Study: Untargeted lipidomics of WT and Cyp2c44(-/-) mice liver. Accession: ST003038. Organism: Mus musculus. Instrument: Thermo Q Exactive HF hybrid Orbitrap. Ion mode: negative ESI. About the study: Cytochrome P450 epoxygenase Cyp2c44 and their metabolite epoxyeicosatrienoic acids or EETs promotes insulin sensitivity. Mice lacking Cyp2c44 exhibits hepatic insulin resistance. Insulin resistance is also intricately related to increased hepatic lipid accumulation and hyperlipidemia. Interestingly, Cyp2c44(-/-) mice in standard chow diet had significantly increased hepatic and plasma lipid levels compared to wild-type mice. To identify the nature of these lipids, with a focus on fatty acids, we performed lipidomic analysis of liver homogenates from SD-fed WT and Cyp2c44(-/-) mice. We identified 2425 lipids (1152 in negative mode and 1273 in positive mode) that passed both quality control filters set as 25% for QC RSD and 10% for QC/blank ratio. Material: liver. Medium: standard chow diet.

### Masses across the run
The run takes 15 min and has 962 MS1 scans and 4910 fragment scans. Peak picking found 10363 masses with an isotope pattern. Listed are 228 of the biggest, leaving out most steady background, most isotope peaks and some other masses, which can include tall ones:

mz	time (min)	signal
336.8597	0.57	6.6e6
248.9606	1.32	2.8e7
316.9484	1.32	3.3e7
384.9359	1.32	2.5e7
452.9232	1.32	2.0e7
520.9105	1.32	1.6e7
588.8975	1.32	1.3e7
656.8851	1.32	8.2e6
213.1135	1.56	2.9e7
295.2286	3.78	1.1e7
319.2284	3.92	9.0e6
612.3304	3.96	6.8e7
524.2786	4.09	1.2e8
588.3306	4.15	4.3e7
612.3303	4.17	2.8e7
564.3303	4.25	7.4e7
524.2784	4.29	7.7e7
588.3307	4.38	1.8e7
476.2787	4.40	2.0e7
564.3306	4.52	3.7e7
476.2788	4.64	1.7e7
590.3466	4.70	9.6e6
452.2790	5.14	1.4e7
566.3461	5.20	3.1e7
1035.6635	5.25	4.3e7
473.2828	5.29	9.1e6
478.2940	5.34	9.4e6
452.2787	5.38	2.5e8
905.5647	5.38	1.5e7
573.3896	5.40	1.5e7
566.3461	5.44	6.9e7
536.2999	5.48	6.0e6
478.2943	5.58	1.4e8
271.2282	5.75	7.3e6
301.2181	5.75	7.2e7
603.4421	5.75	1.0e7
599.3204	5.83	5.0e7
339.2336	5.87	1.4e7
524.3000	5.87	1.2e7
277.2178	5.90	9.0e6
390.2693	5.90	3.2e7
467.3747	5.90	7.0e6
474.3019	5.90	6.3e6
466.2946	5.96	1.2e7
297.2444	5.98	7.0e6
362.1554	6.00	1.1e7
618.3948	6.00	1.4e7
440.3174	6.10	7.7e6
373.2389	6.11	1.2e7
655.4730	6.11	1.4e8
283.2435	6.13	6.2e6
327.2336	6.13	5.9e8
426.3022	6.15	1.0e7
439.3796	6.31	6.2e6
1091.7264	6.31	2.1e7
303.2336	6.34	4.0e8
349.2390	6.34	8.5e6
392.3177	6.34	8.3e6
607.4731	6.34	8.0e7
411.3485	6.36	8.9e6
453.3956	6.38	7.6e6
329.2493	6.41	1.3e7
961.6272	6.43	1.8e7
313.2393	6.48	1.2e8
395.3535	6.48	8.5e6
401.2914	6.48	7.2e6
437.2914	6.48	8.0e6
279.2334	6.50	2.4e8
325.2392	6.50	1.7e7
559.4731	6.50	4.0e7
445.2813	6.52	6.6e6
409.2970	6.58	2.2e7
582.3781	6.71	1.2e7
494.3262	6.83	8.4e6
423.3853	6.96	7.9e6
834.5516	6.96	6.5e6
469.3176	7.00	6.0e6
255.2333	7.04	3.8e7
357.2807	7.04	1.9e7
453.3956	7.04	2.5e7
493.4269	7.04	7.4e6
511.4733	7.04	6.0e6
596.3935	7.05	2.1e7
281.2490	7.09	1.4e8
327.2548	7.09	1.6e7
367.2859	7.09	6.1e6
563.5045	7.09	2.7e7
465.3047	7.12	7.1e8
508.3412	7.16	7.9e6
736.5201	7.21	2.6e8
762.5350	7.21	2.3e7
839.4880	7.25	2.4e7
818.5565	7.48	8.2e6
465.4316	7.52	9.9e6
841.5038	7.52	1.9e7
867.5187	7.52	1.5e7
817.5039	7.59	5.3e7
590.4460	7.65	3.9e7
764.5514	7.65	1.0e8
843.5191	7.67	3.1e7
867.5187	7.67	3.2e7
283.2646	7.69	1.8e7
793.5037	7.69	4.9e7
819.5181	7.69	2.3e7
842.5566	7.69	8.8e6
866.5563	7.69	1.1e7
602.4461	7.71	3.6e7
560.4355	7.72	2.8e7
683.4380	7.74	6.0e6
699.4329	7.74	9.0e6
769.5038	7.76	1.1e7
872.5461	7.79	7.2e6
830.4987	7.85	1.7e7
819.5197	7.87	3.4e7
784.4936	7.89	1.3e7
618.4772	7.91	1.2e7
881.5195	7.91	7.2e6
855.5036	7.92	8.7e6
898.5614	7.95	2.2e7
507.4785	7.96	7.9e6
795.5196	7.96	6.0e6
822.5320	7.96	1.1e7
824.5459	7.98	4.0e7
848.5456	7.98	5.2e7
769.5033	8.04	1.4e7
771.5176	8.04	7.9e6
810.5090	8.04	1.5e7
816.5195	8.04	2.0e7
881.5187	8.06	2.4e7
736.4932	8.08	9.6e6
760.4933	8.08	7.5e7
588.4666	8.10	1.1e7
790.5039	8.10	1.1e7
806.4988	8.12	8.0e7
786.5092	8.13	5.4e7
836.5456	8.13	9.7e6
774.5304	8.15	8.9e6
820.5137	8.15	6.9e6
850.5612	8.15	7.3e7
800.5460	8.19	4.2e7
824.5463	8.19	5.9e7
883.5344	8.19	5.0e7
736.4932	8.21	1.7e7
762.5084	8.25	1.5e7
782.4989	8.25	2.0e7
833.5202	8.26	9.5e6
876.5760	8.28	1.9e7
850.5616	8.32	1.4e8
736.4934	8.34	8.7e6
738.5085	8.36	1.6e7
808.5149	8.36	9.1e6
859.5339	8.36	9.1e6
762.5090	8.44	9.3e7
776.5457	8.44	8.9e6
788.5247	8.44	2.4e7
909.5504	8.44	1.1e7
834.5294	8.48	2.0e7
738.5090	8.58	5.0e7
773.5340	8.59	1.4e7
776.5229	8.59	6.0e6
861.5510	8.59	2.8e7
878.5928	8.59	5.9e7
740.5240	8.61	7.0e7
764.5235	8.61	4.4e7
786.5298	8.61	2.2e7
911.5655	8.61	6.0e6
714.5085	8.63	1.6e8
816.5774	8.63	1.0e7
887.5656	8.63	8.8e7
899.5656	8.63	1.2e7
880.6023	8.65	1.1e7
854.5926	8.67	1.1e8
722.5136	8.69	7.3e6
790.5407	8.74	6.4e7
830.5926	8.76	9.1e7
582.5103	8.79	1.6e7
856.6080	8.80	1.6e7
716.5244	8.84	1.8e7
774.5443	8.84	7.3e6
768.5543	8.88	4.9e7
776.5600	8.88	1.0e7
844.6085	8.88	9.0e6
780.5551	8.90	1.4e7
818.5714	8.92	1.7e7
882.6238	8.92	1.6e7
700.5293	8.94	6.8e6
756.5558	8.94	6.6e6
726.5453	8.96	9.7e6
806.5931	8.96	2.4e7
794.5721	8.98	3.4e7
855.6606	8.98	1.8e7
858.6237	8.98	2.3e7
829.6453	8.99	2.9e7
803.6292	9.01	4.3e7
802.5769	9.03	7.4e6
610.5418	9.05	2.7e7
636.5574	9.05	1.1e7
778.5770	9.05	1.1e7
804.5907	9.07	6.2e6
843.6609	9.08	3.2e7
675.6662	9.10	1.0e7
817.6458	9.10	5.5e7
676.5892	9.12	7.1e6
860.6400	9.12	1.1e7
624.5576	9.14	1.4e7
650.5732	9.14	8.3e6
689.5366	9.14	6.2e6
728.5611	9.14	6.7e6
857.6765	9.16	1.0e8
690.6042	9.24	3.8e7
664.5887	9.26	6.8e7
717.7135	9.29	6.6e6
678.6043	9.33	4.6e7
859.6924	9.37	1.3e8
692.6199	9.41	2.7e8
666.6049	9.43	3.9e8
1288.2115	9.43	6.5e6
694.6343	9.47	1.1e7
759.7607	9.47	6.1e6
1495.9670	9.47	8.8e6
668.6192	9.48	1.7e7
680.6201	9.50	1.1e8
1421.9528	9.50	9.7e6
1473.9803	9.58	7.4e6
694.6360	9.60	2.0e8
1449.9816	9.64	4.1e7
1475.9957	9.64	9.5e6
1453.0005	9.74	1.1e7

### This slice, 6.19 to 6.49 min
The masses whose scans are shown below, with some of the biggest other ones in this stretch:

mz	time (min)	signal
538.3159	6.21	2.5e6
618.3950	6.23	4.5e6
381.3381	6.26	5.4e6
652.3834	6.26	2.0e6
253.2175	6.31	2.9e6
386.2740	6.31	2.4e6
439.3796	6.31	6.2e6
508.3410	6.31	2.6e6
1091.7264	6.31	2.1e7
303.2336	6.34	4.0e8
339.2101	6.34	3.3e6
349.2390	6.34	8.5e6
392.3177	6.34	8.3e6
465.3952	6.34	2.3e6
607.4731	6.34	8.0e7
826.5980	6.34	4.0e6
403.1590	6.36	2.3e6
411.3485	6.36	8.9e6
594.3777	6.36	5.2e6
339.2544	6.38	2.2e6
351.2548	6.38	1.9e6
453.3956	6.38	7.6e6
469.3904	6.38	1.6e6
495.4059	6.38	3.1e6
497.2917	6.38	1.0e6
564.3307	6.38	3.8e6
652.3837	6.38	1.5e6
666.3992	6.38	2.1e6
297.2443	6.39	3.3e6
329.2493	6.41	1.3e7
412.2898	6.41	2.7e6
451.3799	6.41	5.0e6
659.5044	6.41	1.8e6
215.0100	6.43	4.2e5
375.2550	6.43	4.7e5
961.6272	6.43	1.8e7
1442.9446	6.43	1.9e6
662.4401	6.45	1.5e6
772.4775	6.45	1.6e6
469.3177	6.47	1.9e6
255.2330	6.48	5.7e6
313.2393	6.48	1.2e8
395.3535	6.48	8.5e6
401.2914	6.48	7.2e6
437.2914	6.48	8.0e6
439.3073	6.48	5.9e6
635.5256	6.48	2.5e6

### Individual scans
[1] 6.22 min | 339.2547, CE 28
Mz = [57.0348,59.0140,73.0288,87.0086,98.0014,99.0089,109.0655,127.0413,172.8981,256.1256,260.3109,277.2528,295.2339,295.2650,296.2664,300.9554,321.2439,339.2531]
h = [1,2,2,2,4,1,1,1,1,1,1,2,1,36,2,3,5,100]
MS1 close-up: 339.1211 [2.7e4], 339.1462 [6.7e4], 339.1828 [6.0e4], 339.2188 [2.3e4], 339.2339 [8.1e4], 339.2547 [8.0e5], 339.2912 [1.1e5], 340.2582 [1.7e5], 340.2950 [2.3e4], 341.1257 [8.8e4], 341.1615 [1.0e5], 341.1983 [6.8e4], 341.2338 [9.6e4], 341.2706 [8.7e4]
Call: Assigned ions: 321.2439 C20H33O3-, 295.2650 C19H35O2-, 87.0086 C3H3O3-, 73.0288 C3H5O2-. Ion C20H35O4-, likely [M-H]- of C20H36O4; structure open. Class: Fatty Acyls.

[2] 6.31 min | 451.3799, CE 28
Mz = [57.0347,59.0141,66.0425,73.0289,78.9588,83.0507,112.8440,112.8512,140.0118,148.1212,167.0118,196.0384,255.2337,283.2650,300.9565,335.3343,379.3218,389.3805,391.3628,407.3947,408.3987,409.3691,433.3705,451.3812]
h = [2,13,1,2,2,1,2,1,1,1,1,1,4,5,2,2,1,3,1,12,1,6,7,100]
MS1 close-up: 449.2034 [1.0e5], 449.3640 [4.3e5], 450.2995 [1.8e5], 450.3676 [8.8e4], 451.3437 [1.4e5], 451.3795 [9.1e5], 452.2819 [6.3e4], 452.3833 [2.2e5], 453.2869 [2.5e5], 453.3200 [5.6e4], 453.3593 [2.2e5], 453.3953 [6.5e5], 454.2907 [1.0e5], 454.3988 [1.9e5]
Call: Assigned ions: 433.3705 C28H49O3-, 59.0141 C2H3O2-. Ion C28H51O4-, likely [M-H]- of C28H52O4; structure open.

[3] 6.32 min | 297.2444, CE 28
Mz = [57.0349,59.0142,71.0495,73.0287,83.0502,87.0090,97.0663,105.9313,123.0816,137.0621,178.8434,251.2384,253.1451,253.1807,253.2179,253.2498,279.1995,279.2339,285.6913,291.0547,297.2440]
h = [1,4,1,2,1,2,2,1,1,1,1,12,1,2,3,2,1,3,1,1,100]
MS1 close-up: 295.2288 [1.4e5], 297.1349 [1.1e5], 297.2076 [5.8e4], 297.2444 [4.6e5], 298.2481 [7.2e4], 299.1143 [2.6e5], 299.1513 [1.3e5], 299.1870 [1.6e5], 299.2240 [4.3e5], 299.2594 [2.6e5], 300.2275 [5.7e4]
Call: Peaks explained: 279.2339 C18H31O2-, 251.2384 C17H31O-, 59.0142 C2H3O2-. Ion formula C18H33O3-; adduct and structure open.

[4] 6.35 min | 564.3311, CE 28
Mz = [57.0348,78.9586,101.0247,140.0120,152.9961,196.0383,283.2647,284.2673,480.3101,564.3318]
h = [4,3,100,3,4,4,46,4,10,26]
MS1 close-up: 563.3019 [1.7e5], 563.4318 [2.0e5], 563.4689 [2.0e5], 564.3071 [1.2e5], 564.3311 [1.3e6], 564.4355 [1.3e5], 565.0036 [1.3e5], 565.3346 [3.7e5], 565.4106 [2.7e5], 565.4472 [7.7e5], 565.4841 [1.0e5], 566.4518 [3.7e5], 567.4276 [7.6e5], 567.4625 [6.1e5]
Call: Ion formula C27H51NO9P-; adduct and structure open. Class: Glycerophospholipids.

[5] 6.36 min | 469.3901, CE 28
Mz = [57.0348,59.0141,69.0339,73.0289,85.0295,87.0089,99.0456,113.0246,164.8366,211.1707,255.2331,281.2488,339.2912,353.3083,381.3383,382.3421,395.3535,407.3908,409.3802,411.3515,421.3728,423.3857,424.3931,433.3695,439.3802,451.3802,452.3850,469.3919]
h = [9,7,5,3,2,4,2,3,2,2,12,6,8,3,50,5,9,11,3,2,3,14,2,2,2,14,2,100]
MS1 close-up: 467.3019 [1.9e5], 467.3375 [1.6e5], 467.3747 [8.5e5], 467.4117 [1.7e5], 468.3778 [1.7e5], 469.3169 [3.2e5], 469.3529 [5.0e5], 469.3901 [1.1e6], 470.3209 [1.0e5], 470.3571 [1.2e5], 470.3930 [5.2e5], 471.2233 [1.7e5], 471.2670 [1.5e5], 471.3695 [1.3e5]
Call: Assigned ions: 451.3802 C28H51O4-, 423.3857 C27H51O3-, 381.3383 C24H45O3-. Ion formula C28H53O5-; adduct and structure open.

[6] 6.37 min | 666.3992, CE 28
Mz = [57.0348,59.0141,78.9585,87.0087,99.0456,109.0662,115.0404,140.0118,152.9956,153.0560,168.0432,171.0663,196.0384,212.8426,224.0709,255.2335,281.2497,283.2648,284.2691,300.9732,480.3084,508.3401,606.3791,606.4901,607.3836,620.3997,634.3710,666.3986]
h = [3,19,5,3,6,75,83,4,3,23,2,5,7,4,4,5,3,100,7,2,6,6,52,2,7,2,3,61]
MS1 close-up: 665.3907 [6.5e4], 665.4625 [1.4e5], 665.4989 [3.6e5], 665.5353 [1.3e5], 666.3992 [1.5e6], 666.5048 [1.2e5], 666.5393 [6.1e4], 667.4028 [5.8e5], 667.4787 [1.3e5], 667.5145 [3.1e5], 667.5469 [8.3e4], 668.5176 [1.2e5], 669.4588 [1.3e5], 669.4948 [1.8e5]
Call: Assigned ions: 283.2648 C18H35O2-, 115.0404 C5H7O3-. Ion formula C32H61NO11P-; adduct and structure open. Class: Glycerophospholipids.

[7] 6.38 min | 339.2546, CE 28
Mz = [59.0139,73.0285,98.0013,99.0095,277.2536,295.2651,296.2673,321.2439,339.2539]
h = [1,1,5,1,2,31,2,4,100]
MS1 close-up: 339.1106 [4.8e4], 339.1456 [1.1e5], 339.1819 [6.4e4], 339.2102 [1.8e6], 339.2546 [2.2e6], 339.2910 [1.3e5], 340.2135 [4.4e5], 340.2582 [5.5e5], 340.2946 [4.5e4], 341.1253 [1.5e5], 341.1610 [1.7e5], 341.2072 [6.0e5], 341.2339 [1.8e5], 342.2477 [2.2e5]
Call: Assigned product ions: 321.2439 C20H33O3-, 295.2651 C19H35O2-, 277.2536 C19H33O-, 59.0139 C2H3O2-. Ion C20H35O4-, likely [M-H]- of C20H36O4; structure open. Class: Fatty Acyls.

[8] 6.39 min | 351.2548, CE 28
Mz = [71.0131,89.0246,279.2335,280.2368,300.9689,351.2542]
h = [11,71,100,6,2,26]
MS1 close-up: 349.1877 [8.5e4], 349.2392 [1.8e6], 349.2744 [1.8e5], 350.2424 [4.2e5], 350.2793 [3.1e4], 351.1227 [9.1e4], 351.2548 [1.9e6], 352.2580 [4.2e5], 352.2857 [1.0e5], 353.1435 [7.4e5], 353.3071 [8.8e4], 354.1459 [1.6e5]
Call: Diagnostic: 279.2335 fatty acyl carboxylate 18:2. FA 18:2 ester of lactic acid, C21H36O4, [M-H]- (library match). Class: fatty acid ester.

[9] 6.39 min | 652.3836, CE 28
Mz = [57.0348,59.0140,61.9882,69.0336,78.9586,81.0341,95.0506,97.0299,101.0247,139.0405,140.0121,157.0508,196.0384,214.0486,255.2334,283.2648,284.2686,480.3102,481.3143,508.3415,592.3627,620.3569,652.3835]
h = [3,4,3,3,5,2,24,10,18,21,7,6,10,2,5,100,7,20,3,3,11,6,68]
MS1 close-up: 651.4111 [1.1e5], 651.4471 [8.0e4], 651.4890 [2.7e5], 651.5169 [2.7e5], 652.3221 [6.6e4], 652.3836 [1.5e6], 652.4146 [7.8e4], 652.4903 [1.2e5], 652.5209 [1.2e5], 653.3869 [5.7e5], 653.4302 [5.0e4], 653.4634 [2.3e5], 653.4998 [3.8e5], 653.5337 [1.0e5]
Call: Mass differences fit C2H4O2 to 592.3627. A weak lead: PC 22:1;O, C30H58NO9P, [M+HCOO]-. This scan alone may not settle the call.

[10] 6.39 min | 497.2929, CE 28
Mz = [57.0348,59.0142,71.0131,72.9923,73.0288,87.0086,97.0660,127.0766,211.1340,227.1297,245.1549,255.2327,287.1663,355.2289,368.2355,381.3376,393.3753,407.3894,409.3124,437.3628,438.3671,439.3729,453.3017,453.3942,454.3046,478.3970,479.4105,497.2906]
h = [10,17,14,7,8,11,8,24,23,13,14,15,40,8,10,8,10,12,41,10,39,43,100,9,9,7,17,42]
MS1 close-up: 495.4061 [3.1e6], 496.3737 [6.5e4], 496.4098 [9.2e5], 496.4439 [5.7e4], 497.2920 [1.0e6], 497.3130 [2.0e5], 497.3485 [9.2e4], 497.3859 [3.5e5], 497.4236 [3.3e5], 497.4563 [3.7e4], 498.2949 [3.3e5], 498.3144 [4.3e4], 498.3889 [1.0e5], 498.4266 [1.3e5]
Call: Mass differences fit CO2 to 453.3017. By mass alone: 127.0766 C7H11O2-, 97.0660 C6H9O-, 87.0086 C3H3O3-, 59.0142 C2H3O2-, 57.0348 C3H5O-. Formula: undetermined. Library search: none. The spectrum may be mixed.

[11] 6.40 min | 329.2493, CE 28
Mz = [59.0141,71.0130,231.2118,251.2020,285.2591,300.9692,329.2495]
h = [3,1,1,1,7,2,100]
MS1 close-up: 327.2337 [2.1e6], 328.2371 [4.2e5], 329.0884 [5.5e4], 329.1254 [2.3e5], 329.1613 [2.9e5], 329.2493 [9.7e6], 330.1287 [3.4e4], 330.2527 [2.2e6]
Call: Fragments: 285.2591 C21H33-, 231.2118 C17H27-, 59.0141 C2H3O2-. Ion formula C22H33O2-; adduct and structure open. Class: Fatty Acyls.

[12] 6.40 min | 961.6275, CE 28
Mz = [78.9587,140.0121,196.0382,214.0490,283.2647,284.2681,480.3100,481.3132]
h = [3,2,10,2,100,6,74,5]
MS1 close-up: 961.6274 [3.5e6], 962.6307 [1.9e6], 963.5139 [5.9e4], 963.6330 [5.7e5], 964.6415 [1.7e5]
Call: Assigned ions: 480.3100 C23H47NO7P-, 283.2647 C18H35O2-, 196.0382 C5H11NO5P-. Ion formula C46H95N2O14P2-; adduct and structure open. Class: Glycerophospholipids.

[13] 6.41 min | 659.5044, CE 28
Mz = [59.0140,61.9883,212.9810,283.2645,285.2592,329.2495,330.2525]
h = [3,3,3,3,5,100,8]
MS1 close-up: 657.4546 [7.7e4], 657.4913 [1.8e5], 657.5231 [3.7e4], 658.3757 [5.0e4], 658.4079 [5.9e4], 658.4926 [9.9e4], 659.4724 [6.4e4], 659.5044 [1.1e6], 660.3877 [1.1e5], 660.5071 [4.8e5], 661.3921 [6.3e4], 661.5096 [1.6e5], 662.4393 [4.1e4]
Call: Fragment formulas: 329.2495 C22H33O2-, 285.2592 C21H33-. Tentative composition C44H67O4-.

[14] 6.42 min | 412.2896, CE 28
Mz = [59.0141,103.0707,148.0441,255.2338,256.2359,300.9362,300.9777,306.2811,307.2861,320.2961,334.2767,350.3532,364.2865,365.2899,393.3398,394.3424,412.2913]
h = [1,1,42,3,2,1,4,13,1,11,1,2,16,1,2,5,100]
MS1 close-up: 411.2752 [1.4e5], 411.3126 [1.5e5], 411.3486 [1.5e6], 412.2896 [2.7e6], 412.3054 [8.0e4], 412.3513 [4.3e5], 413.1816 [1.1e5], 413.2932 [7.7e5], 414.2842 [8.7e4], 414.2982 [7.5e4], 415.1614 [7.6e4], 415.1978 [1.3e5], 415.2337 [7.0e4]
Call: Mass differences fit CH4S to 364.2865. Assigned ions: 364.2865 C22H38NO3-, 148.0441 C5H10NO2S-. A weak lead: FA 18:1 amide of methionine, C23H43NO3S, [M-H]-.

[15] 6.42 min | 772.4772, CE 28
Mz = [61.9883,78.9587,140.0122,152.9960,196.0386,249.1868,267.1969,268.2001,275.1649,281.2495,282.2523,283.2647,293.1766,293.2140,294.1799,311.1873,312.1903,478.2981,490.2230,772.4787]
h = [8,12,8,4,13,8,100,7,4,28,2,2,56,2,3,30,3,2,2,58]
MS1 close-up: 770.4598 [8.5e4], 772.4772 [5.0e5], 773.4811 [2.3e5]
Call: Peaks explained: 311.1873 C17H27O5-, 293.1766 C17H25O4-, 281.2495 C18H33O2-, 267.1969 C16H27O3-. Tentative composition C40H71NO11P-.

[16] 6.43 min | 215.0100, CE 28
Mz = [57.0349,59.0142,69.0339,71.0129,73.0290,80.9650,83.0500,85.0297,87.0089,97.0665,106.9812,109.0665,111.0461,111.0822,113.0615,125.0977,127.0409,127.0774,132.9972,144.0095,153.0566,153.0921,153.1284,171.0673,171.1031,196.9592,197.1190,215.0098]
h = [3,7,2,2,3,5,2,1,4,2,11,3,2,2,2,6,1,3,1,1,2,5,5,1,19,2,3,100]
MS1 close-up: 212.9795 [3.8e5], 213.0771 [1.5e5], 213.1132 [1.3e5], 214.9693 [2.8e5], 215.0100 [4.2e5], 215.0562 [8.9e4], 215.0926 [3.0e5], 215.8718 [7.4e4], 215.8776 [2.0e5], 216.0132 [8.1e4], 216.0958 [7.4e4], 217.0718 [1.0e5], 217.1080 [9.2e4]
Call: By mass alone: 87.0089 C3H3O3-, 85.0297 C4H5O2-, 73.0290 C3H5O2-, 59.0142 C2H3O2-, 57.0349 C3H5O-. Formula: undetermined. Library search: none. The spectrum may be mixed.

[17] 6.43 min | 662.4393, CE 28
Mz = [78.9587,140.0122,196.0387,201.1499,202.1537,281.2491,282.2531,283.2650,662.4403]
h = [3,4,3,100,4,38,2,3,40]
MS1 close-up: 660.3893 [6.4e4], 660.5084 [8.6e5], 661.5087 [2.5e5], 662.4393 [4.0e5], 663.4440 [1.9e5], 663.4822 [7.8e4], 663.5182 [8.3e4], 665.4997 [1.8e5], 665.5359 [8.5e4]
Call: A weak lead: PE 29:1;O, C34H66NO9P, [M-H]-.

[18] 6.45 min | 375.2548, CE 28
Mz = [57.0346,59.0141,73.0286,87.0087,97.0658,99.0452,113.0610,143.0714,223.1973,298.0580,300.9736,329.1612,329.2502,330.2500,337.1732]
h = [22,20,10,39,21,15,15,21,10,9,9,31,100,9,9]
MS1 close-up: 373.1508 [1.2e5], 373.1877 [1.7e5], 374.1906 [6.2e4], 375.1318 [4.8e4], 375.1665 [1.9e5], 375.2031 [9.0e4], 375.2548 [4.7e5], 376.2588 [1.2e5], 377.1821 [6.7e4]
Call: Fragments: 329.2502 C22H33O2-, 87.0087 C3H3O3-. Ion formula C23H35O4-; adduct and structure open. Class: Fatty Acyls.

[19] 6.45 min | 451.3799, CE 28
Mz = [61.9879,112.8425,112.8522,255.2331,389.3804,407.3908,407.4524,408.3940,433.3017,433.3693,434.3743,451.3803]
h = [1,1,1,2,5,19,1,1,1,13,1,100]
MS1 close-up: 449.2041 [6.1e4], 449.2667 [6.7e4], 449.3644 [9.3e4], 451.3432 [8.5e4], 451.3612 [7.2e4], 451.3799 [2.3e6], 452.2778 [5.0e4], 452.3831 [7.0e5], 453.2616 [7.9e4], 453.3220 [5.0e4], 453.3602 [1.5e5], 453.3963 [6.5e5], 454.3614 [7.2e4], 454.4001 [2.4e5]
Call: Assigned ions: 433.3693 C28H49O3-, 407.3908 C27H51O2-, 389.3804 C27H49O-. Ion formula C28H51O4-; adduct and structure open. Class: Fatty Acyls.

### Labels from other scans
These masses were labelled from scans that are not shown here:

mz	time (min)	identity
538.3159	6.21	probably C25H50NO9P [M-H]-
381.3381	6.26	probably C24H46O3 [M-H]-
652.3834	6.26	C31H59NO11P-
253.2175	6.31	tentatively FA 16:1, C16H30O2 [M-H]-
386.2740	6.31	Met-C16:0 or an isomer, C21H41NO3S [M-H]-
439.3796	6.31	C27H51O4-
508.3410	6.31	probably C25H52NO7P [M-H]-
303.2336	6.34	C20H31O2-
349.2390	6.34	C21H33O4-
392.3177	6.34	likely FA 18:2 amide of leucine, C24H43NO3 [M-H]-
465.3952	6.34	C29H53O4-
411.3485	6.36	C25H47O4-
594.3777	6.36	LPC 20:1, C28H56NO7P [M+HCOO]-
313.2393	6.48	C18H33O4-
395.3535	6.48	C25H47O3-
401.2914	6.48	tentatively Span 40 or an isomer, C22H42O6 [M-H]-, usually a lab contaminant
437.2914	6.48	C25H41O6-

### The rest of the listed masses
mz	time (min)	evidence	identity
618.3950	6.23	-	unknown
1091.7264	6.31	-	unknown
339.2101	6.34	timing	probably [M+Cl]- of the molecule that gives 303.2336 (C20H32O2)
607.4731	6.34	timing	probably [2M-H]- of the molecule that gives 303.2336 (C20H32O2)
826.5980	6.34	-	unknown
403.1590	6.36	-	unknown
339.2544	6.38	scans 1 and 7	probably C20H36O4 [M-H]-
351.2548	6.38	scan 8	putatively FA 18:2 ester of lactic acid, C21H36O4 [M-H]-
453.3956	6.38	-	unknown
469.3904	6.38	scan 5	C28H53O5-
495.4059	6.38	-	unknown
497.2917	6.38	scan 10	unknown
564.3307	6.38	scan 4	C27H51NO9P-
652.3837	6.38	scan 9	tentatively PC 22:1;O, C30H58NO9P [M+HCOO]-
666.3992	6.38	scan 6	C32H61NO11P-
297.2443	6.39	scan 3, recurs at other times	C18H33O3- (perhaps background, or a peak's tail)
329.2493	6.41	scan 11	C22H33O2-
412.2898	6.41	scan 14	tentatively FA 18:1 amide of methionine, C23H43NO3S [M-H]-
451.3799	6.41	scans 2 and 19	probably C28H52O4 [M-H]-
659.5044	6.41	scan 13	tentatively C44H67O4-
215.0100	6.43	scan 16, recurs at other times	unknown (perhaps background, or a peak's tail)
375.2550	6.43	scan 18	C23H35O4-
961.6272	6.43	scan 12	C46H95N2O14P2-
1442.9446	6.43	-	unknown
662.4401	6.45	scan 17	tentatively PE 29:1;O, C34H66NO9P [M-H]-
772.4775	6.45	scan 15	tentatively C40H71NO11P-
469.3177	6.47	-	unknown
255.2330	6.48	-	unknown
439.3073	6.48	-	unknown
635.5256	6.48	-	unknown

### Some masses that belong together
- At 6.34 min, 3 masses probably come from one molecule, C20H32O2: 303.2336 [M-H]-, 339.2101 [M+Cl]- and 607.4731 [2M-H]-.